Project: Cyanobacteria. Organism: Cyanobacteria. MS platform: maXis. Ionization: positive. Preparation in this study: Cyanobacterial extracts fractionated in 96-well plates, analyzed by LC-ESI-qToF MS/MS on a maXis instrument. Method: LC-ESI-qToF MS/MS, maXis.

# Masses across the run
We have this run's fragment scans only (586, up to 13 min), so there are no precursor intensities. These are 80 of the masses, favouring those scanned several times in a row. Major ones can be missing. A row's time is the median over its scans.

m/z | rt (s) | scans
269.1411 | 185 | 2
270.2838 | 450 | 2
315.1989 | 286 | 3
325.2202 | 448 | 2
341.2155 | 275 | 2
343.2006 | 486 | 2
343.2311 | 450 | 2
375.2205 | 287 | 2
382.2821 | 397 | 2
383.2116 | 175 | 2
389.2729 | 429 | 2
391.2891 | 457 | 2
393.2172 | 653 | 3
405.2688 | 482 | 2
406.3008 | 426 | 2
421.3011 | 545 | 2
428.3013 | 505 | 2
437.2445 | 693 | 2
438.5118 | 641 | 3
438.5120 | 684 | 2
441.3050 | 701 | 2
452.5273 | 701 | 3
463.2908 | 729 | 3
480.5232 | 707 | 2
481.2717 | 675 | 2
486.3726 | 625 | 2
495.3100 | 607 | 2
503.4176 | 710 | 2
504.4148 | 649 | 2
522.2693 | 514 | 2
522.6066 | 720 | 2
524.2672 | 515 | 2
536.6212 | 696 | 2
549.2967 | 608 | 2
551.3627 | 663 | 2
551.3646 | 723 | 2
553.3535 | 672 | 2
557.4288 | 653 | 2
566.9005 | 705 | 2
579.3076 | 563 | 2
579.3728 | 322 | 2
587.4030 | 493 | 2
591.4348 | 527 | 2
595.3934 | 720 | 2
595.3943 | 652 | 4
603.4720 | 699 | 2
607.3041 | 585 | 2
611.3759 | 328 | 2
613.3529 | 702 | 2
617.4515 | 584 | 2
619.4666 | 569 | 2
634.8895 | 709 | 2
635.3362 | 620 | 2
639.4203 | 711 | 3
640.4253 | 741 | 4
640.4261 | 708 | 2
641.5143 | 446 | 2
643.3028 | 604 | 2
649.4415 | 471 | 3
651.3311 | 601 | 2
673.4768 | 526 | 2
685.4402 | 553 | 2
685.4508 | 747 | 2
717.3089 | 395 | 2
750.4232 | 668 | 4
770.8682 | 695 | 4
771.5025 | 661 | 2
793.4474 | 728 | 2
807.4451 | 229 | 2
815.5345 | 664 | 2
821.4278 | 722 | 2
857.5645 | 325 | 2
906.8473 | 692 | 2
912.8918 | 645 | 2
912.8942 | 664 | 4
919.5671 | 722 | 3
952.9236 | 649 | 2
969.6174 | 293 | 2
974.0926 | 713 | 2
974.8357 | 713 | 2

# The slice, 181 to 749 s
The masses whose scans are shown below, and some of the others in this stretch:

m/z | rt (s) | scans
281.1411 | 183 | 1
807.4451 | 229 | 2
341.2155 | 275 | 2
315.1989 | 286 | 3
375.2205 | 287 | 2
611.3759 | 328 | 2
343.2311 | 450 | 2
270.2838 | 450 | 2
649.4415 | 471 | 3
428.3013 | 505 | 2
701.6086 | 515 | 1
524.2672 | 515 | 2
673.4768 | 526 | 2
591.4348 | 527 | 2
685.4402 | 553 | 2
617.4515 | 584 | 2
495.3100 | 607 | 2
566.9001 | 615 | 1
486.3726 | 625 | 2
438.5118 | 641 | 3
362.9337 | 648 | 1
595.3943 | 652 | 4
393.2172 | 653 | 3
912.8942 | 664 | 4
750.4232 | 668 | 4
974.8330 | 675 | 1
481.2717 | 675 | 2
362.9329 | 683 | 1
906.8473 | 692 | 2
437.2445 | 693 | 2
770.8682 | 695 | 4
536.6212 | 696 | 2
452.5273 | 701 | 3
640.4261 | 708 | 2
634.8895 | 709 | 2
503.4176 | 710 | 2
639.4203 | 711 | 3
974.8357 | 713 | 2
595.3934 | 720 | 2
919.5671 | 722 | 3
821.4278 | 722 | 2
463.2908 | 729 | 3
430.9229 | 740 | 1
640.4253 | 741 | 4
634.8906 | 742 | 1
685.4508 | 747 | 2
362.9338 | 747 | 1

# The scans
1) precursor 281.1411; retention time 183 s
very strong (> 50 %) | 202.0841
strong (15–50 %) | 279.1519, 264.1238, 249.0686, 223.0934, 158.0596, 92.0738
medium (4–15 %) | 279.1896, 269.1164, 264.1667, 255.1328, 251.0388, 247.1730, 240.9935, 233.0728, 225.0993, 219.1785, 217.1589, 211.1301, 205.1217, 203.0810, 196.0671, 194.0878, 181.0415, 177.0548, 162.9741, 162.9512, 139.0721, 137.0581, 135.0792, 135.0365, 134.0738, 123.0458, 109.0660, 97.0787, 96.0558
Best ion formula, uncertain: C15H21O5+. This scan alone may not settle the call.

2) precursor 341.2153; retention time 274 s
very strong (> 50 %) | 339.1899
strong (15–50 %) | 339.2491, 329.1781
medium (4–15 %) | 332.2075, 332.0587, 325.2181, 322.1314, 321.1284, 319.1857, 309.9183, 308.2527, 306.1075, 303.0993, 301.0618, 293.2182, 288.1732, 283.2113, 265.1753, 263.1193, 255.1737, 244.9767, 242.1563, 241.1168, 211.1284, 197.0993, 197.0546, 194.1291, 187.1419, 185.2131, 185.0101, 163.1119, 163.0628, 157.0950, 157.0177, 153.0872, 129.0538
Best ion formula, uncertain: C22H29O3+. This scan alone may not settle the call. Much of the strong signal is not assigned to this ion.

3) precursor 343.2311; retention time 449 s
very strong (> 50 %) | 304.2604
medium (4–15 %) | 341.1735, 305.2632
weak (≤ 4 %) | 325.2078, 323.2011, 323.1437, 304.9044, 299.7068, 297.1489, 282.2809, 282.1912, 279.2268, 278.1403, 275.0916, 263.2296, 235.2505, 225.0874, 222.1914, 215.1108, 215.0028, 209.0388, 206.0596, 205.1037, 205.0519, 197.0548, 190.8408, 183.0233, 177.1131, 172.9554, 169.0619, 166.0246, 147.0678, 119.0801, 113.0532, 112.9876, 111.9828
Best ion formula, uncertain: C22H31O3+. This scan alone may not settle the call. Much of the strong signal is not assigned to this ion.

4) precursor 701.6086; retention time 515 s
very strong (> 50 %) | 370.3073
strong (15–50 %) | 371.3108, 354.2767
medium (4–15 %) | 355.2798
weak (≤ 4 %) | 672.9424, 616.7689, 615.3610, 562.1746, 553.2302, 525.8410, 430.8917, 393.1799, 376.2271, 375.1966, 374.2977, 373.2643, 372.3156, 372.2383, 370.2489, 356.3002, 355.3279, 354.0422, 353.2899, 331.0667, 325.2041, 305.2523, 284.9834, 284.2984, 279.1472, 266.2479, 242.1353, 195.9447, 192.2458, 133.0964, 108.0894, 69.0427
Best ion formula, uncertain: C43H82NaO5+. Another ion of the same compound would help confirm this.

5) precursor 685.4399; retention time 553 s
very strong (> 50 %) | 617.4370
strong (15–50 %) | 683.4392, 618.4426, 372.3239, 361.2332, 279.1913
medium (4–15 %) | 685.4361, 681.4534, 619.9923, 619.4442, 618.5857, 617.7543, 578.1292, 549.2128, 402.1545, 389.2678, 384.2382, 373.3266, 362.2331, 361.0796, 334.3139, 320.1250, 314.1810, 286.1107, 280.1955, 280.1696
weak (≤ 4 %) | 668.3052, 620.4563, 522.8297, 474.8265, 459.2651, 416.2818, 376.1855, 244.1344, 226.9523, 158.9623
Best ion formula, uncertain: C42H63NaO4P+. Another ion of the same compound would help confirm this.

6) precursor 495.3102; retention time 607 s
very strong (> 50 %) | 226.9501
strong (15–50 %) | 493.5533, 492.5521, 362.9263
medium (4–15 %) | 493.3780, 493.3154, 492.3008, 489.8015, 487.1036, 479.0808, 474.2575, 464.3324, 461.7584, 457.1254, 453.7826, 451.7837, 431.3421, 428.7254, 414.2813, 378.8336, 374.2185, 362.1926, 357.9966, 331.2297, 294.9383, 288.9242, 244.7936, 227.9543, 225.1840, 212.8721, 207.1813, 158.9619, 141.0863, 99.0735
Best ion formula, uncertain: C29H44NaO5+. Another ion of the same compound would help confirm this.

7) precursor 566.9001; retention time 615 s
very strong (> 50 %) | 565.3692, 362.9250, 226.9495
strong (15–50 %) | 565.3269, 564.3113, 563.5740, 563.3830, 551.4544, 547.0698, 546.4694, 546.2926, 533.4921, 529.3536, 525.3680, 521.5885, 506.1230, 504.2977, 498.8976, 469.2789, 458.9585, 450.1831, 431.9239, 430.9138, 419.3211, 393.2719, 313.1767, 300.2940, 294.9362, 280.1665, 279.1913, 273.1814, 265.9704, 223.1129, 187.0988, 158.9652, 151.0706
Reads as inorganic or metal-containing ion. This scan alone may not settle the call.

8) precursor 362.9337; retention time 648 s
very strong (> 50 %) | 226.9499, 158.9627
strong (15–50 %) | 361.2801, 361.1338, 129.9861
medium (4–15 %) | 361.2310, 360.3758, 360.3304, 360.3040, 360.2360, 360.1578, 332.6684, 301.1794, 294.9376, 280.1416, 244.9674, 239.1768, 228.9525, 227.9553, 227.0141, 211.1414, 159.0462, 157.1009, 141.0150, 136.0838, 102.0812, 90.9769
Reads as inorganic or metal-containing ion. This scan alone may not settle the call.

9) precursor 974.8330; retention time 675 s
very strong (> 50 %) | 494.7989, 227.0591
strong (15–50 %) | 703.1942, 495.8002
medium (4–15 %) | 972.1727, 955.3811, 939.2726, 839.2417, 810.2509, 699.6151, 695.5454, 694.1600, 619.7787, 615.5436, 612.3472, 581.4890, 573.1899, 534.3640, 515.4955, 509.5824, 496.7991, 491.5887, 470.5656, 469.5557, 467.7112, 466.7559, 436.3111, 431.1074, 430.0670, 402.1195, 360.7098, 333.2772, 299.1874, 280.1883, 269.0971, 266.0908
Best ion formula, uncertain: C58H113NNaO8+. Another ion of the same compound would help confirm this. Much of the strong signal is not assigned to this ion.

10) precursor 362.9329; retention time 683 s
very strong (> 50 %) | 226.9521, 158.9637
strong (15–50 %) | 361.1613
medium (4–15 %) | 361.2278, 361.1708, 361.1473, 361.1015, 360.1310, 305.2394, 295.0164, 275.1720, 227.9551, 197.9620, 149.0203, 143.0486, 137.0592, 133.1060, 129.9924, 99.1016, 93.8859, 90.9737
Reads as inorganic or metal-containing ion.

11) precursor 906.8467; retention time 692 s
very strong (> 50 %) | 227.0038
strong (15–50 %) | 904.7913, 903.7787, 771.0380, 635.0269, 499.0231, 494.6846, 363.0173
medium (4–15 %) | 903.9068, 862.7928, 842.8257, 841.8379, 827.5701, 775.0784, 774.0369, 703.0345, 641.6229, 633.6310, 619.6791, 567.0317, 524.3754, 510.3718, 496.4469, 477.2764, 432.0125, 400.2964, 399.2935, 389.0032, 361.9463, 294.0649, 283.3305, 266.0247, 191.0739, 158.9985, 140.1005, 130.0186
Best ion formula, uncertain: C57H112NO6+. Much of the strong signal is not assigned to this ion.

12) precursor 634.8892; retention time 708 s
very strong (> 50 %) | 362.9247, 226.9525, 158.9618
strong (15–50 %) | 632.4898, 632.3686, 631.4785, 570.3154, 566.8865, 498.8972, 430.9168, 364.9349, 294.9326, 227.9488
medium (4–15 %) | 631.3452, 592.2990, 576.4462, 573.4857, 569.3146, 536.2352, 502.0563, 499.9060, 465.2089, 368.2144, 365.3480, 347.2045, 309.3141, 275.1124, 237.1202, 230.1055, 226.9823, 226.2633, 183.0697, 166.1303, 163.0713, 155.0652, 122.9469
Reads as inorganic or metal-containing ion. This scan alone may not settle the call.

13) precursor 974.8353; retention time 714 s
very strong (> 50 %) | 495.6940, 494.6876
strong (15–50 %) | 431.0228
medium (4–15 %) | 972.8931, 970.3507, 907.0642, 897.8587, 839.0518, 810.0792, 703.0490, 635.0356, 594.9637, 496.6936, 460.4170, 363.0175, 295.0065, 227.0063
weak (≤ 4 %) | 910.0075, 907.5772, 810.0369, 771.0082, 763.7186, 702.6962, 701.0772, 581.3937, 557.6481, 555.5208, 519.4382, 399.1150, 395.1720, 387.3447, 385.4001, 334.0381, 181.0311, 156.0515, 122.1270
Best ion formula, uncertain: C58H113NNaO8+. Another ion of the same compound would help confirm this. Much of the strong signal is not assigned to this ion.

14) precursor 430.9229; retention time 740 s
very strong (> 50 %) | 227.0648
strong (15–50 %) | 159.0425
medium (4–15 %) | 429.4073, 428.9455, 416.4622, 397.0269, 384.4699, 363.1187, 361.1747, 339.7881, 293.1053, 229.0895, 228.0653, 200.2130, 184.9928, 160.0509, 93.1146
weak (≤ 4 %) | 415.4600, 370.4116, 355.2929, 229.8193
Reads as inorganic or metal-containing ion. This scan alone may not settle the call.

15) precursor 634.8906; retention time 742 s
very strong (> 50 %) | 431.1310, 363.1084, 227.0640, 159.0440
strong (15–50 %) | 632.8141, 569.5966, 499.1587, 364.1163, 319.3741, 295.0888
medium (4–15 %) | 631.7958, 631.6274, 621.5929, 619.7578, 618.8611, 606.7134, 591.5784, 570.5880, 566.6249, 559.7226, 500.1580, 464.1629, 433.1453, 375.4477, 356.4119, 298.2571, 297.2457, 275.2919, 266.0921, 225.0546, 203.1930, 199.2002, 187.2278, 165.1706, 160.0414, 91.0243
Reads as inorganic or metal-containing ion. This scan alone may not settle the call.

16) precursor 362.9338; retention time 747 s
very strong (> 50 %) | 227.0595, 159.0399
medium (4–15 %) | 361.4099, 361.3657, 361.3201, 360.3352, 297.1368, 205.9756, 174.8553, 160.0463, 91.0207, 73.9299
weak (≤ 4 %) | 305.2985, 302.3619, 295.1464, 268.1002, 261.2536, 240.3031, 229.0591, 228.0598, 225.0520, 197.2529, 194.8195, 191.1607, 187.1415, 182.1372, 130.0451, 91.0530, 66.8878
Reads as inorganic or metal-containing ion. This scan alone may not settle the call.

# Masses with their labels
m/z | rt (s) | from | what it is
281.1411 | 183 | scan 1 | tentatively C15H21O5+
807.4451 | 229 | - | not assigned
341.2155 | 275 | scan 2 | tentatively C22H29O3+ (the spectrum may be mixed)
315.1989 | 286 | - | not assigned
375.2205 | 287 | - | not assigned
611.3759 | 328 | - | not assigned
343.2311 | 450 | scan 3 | tentatively C22H31O3+ (the spectrum may be mixed)
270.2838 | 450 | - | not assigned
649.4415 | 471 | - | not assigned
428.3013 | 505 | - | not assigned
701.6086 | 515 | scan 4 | tentatively C43H82NaO5+
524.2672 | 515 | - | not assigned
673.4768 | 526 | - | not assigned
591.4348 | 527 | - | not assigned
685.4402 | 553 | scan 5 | tentatively C42H63NaO4P+
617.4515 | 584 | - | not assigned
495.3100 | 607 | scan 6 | tentatively C29H44NaO5+
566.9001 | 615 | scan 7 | probably an inorganic or metal-containing ion
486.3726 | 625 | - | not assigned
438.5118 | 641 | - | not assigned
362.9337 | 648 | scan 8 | probably an inorganic or metal-containing ion
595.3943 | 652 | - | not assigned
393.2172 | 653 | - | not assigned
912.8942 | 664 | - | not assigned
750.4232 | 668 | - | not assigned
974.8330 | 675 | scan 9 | tentatively C58H113NNaO8+ (the spectrum may be mixed)
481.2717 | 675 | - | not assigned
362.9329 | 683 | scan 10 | probably an inorganic or metal-containing ion
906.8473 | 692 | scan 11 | tentatively C57H112NO6+ (the spectrum may be mixed)
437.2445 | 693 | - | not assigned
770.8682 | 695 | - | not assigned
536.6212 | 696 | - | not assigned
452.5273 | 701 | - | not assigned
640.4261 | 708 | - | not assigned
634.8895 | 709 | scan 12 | probably an inorganic or metal-containing ion
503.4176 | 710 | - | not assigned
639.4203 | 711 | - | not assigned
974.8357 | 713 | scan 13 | tentatively C58H113NNaO8+ (the spectrum may be mixed)
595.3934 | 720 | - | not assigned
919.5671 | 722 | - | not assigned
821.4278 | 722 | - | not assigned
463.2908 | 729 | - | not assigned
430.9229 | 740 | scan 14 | probably an inorganic or metal-containing ion
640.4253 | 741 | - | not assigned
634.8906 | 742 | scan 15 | probably an inorganic or metal-containing ion
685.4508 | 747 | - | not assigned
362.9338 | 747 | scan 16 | probably an inorganic or metal-containing ion